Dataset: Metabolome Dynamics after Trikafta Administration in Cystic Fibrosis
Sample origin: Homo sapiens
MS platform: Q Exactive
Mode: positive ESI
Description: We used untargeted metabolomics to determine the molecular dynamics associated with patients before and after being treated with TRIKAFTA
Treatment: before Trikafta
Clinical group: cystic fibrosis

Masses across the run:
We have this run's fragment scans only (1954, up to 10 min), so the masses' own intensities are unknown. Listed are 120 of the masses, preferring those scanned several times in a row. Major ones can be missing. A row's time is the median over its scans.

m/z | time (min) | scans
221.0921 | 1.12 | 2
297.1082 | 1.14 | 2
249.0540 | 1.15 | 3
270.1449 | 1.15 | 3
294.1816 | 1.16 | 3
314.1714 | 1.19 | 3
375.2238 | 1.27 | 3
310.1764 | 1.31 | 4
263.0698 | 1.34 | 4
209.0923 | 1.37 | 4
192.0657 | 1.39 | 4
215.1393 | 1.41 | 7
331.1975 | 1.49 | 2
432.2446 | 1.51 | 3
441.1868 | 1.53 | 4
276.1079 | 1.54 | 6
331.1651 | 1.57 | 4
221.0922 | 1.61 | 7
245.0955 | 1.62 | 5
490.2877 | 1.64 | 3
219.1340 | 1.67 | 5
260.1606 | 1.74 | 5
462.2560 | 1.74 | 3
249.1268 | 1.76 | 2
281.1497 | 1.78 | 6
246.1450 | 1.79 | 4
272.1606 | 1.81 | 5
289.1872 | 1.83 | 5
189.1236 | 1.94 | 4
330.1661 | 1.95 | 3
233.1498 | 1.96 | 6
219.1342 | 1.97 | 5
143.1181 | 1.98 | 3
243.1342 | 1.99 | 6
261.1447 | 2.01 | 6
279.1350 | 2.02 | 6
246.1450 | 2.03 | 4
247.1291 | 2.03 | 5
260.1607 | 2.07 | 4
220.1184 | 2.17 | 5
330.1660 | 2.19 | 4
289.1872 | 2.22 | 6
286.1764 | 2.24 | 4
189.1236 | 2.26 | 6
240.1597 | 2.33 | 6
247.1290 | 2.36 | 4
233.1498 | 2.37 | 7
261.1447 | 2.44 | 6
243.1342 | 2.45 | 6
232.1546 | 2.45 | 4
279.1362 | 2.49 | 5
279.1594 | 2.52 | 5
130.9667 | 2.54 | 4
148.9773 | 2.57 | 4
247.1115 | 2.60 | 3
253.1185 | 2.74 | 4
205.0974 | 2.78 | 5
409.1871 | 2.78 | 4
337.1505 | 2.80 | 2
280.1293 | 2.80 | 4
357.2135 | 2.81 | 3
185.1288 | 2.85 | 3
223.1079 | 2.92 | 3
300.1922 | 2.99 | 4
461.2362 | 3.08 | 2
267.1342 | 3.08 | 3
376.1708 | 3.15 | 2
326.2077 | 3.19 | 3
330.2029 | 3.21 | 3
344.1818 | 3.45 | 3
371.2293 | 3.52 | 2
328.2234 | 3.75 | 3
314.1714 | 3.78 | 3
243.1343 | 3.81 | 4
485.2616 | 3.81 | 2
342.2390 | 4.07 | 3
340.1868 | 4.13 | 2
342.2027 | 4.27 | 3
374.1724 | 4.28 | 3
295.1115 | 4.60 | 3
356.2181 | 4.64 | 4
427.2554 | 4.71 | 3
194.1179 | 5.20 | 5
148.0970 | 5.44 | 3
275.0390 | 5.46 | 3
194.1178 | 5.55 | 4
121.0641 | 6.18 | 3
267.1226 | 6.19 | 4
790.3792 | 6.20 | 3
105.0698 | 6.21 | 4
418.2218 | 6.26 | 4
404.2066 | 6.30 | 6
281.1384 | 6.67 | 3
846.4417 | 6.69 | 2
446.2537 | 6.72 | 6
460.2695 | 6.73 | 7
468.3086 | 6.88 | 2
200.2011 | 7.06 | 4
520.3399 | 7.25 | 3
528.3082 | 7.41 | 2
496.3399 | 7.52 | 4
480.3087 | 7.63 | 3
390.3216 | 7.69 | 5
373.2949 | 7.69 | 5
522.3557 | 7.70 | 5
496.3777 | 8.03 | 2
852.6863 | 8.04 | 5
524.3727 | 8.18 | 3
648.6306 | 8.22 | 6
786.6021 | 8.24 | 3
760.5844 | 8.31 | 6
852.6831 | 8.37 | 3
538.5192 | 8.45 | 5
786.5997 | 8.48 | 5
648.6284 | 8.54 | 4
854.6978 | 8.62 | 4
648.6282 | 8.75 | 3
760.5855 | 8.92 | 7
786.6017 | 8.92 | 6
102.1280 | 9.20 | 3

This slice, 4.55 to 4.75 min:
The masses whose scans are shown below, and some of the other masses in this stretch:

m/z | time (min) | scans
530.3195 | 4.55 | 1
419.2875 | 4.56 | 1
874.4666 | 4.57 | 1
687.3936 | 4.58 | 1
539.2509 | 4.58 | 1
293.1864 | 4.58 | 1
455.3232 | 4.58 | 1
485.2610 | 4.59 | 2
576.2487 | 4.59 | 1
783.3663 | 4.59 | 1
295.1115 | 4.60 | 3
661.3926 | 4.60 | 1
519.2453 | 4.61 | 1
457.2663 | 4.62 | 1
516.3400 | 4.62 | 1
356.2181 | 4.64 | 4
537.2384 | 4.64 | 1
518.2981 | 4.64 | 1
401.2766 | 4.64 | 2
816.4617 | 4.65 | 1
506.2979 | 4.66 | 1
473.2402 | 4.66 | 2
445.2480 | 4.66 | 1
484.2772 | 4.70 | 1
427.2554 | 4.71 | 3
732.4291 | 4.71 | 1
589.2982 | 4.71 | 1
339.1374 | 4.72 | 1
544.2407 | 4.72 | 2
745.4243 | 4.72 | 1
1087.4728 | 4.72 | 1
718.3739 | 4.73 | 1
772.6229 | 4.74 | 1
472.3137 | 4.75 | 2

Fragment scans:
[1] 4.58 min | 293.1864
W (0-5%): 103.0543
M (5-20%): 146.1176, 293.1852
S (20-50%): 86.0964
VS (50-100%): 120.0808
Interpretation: C16H25N2O3+; most likely C16H24N2O3 as [M+H]+. No structure assigned. Class: Carboxylic acids and derivatives.
Possible structures for C16H24N2O3 [M+H]+ (probability): COC(=O)C(CC(C)C)NC(=O)C(N)Cc1ccccc1 (0.46); COC(=O)C(Cc1ccccc1)NC(=O)C(N)CC(C)C (0.07); CCC(C)C(NC(=O)C(N)Cc1ccccc1)C(=O)OC (in silico) (0.03); none of these (0.44)
Peak formulas, by exact mass: m/z 293.1852 C16H25N2O3+ (precursor); m/z 146.1176 C7H16NO2+; m/z 120.0808 C8H10N+; m/z 103.0543 C8H7+; m/z 86.0964 C5H12N+

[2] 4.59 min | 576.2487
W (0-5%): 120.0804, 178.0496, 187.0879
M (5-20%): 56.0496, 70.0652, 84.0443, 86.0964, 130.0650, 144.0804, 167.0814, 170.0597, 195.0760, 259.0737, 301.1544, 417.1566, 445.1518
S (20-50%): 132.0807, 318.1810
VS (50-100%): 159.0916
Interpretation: C27H38N5O7S+; most likely C27H37N5O7S as [M+H]+. No structure assigned.
Peak formulas, by exact mass: m/z 318.1810 C17H24N3O3+; m/z 195.0760 C9H11N2O3+; m/z 178.0496 C9H8NO3+; m/z 167.0814 C8H11N2O2+; m/z 159.0916 C10H11N2+; m/z 144.0804 C10H10N+; m/z 132.0807 C9H10N+; m/z 130.0650 C9H8N+; m/z 120.0804 C8H10N+; m/z 86.0964 C5H12N+; m/z 84.0443 C4H6NO+; m/z 70.0652 C4H8N+; m/z 56.0496 C3H6N+

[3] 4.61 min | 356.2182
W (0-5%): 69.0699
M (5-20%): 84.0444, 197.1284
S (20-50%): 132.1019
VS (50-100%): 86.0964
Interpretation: Composition C17H30N3O5+; not identified further.
Peak formulas, by exact mass: m/z 197.1284 C10H17N2O2+; m/z 132.1019 C6H14NO2+; m/z 86.0964 C5H12N+; m/z 84.0444 C4H6NO+; m/z 69.0699 C5H9+

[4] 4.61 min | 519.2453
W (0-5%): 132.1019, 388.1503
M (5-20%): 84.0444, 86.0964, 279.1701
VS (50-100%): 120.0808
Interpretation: C25H35N4O8+; most likely C25H34N4O8 as [M+H]+. No structure assigned. Class: Polypeptides.
Possible structures for C25H34N4O8 [M+H]+ (probability): CC(C)CC(NC(=O)C(Cc1ccccc1)NC(=O)C(CCC(=O)O)NC(=O)C1CCC(=O)N1)C(=O)O (in silico) (0.17); none of these (0.83)
Peak formulas, by exact mass: m/z 388.1503 C19H22N3O6+; m/z 279.1701 C15H23N2O3+; m/z 132.1019 C6H14NO2+; m/z 120.0808 C8H10N+; m/z 86.0964 C5H12N+; m/z 84.0444 C4H6NO+

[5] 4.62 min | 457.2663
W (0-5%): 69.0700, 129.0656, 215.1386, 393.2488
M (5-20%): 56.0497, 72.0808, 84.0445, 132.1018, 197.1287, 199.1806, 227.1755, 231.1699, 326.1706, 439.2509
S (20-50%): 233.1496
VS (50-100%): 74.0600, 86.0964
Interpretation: C21H37N4O7+; most likely C21H36N4O7 as [M+H]+. No structure assigned. Class: Polypeptides.
Peak formulas, by exact mass: m/z 393.2488 C20H33N4O4+; m/z 326.1706 C15H24N3O5+; m/z 233.1496 C10H21N2O4+; m/z 231.1699 C11H23N2O3+; m/z 227.1755 C12H23N2O2+; m/z 215.1386 C10H19N2O3+; m/z 199.1806 C11H23N2O+; m/z 197.1287 C10H17N2O2+; m/z 132.1018 C6H14NO2+; m/z 129.0656 C5H9N2O2+; m/z 86.0964 C5H12N+; m/z 84.0445 C4H6NO+; m/z 74.0600 C3H8NO+; m/z 72.0808 C4H10N+; m/z 69.0700 C5H9+; m/z 56.0497 C3H6N+

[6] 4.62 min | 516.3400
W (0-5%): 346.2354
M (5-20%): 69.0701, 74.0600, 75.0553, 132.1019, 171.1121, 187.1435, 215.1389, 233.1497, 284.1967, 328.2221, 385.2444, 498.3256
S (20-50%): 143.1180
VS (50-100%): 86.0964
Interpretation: C24H46N5O7+; most likely C24H45N5O7 as [M+H]+. No structure assigned.
Peak formulas, by exact mass: m/z 385.2444 C18H33N4O5+; m/z 328.2221 C16H30N3O4+; m/z 284.1967 C14H26N3O3+; m/z 233.1497 C10H21N2O4+; m/z 215.1389 C10H19N2O3+; m/z 187.1435 C9H19N2O2+; m/z 171.1121 C8H15N2O2+; m/z 143.1180 C7H15N2O+; m/z 132.1019 C6H14NO2+; m/z 86.0964 C5H12N+; m/z 75.0553 C2H7N2O+; m/z 74.0600 C3H8NO+; m/z 69.0701 C5H9+

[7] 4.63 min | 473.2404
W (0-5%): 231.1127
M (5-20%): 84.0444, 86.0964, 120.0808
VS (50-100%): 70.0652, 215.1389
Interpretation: C24H33N4O6+; most likely C24H32N4O6 as [M+H]+. No structure assigned. Class: Polypeptides.
Possible structures for C24H32N4O6 [M+H]+ (probability): CC(C)C(NC(=O)C1CCCN1C(=O)C(Cc1ccccc1)NC(=O)C1CCC(=O)N1)C(=O)O (in silico) (0.20); none of these (0.80)
Peak formulas, by exact mass: m/z 231.1127 C13H15N2O2+; m/z 215.1389 C10H19N2O3+; m/z 120.0808 C8H10N+; m/z 86.0964 C5H12N+; m/z 84.0444 C4H6NO+; m/z 70.0652 C4H8N+

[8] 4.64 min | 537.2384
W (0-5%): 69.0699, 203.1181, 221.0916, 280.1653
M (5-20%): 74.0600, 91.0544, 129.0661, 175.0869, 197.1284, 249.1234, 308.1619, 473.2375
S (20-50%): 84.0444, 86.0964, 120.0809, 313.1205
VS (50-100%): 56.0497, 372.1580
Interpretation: C25H37N4O7S+; most likely C25H36N4O7S as [M+H]+. No structure assigned. Class: Polypeptides.
Possible structures for C25H36N4O7S [M+H]+ (probability): CCC(C)C(NC(=O)C1CCC(=O)N1)C(=O)NC(CCS(C)=O)C(=O)NC(Cc1ccccc1)C(=O)O (in silico) (0.15); CC(C)CC(NC(=O)C1CCC(=O)N1)C(=O)NC(CCS(C)=O)C(=O)NC(Cc1ccccc1)C(=O)O (in silico) (0.07); none of these (0.78)
Peak formulas, by exact mass: m/z 473.2375 C24H33N4O6+; m/z 313.1205 C14H21N2O4S+; m/z 280.1653 C14H22N3O3+; m/z 249.1234 C13H17N2O3+; m/z 221.0916 C11H13N2O3+; m/z 203.1181 C12H15N2O+; m/z 197.1284 C10H17N2O2+; m/z 175.0869 C10H11N2O+; m/z 129.0661 C5H9N2O2+; m/z 120.0809 C8H10N+; m/z 91.0544 C7H7+; m/z 86.0964 C5H12N+; m/z 84.0444 C4H6NO+; m/z 74.0600 C3H8NO+; m/z 69.0699 C5H9+; m/z 56.0497 C3H6N+

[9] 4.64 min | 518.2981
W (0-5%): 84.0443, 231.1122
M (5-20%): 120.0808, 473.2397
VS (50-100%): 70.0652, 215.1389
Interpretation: Tentative composition C26H40N5O6+.
Peak formulas, by exact mass: m/z 473.2397 C24H33N4O6+; m/z 231.1122 C13H15N2O2+; m/z 215.1389 C10H19N2O3+; m/z 120.0808 C8H10N+; m/z 84.0443 C4H6NO+; m/z 70.0652 C4H8N+

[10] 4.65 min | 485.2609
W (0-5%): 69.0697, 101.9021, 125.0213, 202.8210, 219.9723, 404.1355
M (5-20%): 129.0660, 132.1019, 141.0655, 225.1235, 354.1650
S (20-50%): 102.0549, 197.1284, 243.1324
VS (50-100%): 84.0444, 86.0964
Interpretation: C22H37N4O8+; most likely C22H36N4O8 as [M+H]+. No structure assigned.
Peak formulas, by exact mass: m/z 354.1650 C16H24N3O6+; m/z 225.1235 C11H17N2O3+; m/z 197.1284 C10H17N2O2+; m/z 141.0655 C6H9N2O2+; m/z 132.1019 C6H14NO2+; m/z 129.0660 C5H9N2O2+; m/z 102.0549 C4H8NO2+; m/z 86.0964 C5H12N+; m/z 84.0444 C4H6NO+; m/z 69.0697 C5H9+

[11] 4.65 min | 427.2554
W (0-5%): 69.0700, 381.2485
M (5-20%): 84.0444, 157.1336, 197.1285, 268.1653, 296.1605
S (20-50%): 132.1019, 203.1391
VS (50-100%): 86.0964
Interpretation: C20H35N4O6+; most likely C20H34N4O6 as [M+H]+. No structure assigned. Class: Polypeptides.
Peak formulas, by exact mass: m/z 381.2485 C19H33N4O4+; m/z 296.1605 C14H22N3O4+; m/z 268.1653 C13H22N3O3+; m/z 203.1391 C9H19N2O3+; m/z 197.1285 C10H17N2O2+; m/z 157.1336 C8H17N2O+; m/z 132.1019 C6H14NO2+; m/z 86.0964 C5H12N+; m/z 84.0444 C4H6NO+; m/z 69.0700 C5H9+

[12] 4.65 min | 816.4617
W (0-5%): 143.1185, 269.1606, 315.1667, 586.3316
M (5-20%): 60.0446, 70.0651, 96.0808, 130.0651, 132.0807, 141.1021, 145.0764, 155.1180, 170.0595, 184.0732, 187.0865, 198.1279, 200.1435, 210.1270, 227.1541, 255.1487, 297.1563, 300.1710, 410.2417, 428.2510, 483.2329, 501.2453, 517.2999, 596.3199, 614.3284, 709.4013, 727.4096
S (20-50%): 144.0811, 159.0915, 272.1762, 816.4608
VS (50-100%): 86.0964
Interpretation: C39H62N9O10+; most likely C39H61N9O10 as [M+H]+. No structure assigned. Class: Polypeptides.
Peak formulas, by exact mass: m/z 816.4608 C39H62N9O10+ (precursor); m/z 709.4013 C36H53N8O7+; m/z 300.1710 C17H22N3O2+; m/z 272.1762 C16H22N3O+; m/z 255.1487 C16H19N2O+; m/z 227.1541 C15H19N2+; m/z 210.1270 C15H16N+; m/z 200.1435 C14H18N+; m/z 198.1279 C14H16N+; m/z 187.0865 C11H11N2O+; m/z 170.0595 C11H8NO+; m/z 159.0915 C10H11N2+; m/z 155.1180 C8H15N2O+; m/z 145.0764 C9H9N2+; m/z 144.0811 C10H10N+; m/z 143.1185 C7H15N2O+; m/z 141.1021 C7H13N2O+; m/z 132.0807 C9H10N+; m/z 130.0651 C9H8N+; m/z 96.0808 C6H10N+; m/z 86.0964 C5H12N+; m/z 70.0651 C4H8N+; m/z 60.0446 C2H6NO+

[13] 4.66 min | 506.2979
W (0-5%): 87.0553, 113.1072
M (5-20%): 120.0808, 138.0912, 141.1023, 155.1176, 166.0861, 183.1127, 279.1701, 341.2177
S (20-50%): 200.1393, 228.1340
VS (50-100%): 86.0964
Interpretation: C25H40N5O6+; most likely C25H39N5O6 as [M+H]+. No structure assigned.
Peak formulas, by exact mass: m/z 341.2177 C16H29N4O4+; m/z 279.1701 C15H23N2O3+; m/z 228.1340 C10H18N3O3+; m/z 200.1393 C9H18N3O2+; m/z 183.1127 C9H15N2O2+; m/z 166.0861 C9H12NO2+; m/z 155.1176 C8H15N2O+; m/z 141.1023 C7H13N2O+; m/z 138.0912 C8H12NO+; m/z 120.0808 C8H10N+; m/z 113.1072 C6H13N2+; m/z 87.0553 C3H7N2O+; m/z 86.0964 C5H12N+

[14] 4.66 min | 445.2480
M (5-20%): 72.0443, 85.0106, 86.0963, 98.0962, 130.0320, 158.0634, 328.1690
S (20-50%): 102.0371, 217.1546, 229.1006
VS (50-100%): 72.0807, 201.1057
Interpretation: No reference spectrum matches. Ranked ion formulas (unconfirmed): C20H37N4O5S+ 0.26. By mass alone: 98.0962 C6H12N+, 86.0963 C5H12N+, 72.0807 C4H10N+, 72.0443 C3H6NO+.

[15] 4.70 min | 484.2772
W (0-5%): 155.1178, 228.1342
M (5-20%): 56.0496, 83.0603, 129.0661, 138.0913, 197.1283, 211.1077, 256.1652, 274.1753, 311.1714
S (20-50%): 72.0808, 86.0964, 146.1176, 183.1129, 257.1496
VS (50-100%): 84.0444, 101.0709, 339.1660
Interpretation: C22H38N5O7+; most likely C22H37N5O7 as [M+H]+. No structure assigned.
Peak formulas, by exact mass: m/z 339.1660 C15H23N4O5+; m/z 311.1714 C14H23N4O4+; m/z 274.1753 C12H24N3O4+; m/z 257.1496 C12H21N2O4+; m/z 256.1652 C12H22N3O3+; m/z 228.1342 C10H18N3O3+; m/z 211.1077 C10H15N2O3+; m/z 197.1283 C10H17N2O2+; m/z 183.1129 C9H15N2O2+; m/z 155.1178 C8H15N2O+; m/z 146.1176 C7H16NO2+; m/z 138.0913 C8H12NO+; m/z 129.0661 C5H9N2O2+; m/z 101.0709 C4H9N2O+; m/z 86.0964 C5H12N+; m/z 84.0444 C4H6NO+; m/z 83.0603 C4H7N2+; m/z 72.0808 C4H10N+; m/z 56.0496 C3H6N+

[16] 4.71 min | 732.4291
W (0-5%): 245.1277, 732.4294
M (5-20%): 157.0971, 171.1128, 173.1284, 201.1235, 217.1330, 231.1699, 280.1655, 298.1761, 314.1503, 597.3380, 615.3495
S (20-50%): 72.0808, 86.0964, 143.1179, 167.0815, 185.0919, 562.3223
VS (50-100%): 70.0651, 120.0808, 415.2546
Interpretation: C36H58N7O9+; most likely C36H57N7O9 as [M+H]+. No structure assigned.
Peak formulas, by exact mass: m/z 732.4294 C36H58N7O9+ (precursor); m/z 615.3495 C31H47N6O7+; m/z 597.3380 C31H45N6O6+; m/z 562.3223 C28H44N5O7+; m/z 415.2546 C19H35N4O6+; m/z 314.1503 C17H20N3O3+; m/z 280.1655 C14H22N3O3+; m/z 245.1277 C14H17N2O2+; m/z 231.1699 C11H23N2O3+; m/z 217.1330 C13H17N2O+; m/z 201.1235 C9H17N2O3+; m/z 185.0919 C8H13N2O3+; m/z 173.1284 C8H17N2O2+; m/z 171.1128 C8H15N2O2+; m/z 167.0815 C8H11N2O2+; m/z 157.0971 C7H13N2O2+; m/z 143.1179 C7H15N2O+; m/z 120.0808 C8H10N+; m/z 86.0964 C5H12N+; m/z 72.0808 C4H10N+; m/z 70.0651 C4H8N+

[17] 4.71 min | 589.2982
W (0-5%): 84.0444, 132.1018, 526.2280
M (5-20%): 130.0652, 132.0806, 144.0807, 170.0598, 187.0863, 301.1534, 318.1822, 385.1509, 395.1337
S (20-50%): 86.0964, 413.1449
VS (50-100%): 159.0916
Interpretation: C28H41N6O8+; most likely C28H40N6O8 as [M+H]+. No structure assigned.
Peak formulas, by exact mass: m/z 526.2280 C26H32N5O7+; m/z 413.1449 C20H21N4O6+; m/z 385.1509 C19H21N4O5+; m/z 318.1822 C17H24N3O3+; m/z 187.0863 C11H11N2O+; m/z 170.0598 C11H8NO+; m/z 159.0916 C10H11N2+; m/z 144.0807 C10H10N+; m/z 132.1018 C6H14NO2+; m/z 132.0806 C9H10N+; m/z 130.0652 C9H8N+; m/z 86.0964 C5H12N+; m/z 84.0444 C4H6NO+

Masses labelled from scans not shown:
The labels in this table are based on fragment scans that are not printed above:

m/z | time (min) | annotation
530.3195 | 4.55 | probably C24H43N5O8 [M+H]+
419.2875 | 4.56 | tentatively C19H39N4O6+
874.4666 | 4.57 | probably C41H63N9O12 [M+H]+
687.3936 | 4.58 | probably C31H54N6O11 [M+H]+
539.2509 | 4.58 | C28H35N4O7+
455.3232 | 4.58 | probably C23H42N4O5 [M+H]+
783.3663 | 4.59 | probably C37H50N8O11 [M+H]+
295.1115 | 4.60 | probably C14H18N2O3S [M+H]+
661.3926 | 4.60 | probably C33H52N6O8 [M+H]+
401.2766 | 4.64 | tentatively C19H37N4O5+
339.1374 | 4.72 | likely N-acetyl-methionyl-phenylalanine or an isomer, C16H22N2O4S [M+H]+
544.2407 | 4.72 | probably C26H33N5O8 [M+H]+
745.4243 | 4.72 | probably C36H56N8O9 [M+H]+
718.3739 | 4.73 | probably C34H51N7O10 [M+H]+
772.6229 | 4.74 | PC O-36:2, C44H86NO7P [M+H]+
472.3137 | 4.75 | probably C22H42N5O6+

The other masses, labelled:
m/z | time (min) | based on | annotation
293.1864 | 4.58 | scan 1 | probably C16H24N2O3 [M+H]+
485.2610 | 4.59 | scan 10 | probably C22H36N4O8 [M+H]+
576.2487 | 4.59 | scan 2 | probably C27H37N5O7S [M+H]+
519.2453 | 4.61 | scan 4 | probably C25H34N4O8 [M+H]+
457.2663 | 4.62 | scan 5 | probably C21H36N4O7 [M+H]+
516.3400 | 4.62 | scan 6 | probably C24H45N5O7 [M+H]+
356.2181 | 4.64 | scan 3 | C17H30N3O5+
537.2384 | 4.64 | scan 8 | probably C25H36N4O7S [M+H]+
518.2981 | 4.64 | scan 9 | tentatively C26H40N5O6+
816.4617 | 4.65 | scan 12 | probably C39H61N9O10 [M+H]+
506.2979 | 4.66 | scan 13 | probably C25H39N5O6 [M+H]+
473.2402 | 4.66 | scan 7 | probably C24H32N4O6 [M+H]+
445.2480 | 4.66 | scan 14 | not assigned
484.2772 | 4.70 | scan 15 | probably C22H37N5O7 [M+H]+
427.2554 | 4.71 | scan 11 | probably C20H34N4O6 [M+H]+
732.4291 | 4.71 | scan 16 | probably C36H57N7O9 [M+H]+
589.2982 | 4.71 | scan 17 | probably C28H40N6O8 [M+H]+
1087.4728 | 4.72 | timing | probably [2M+H]+ of the molecule that gives 544.2407 (C26H33N5O8)

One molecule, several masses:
- At 4.72 min, 2 masses probably come from one molecule, C26H33N5O8: 544.2407 [M+H]+ and 1087.4728 [2M+H]+.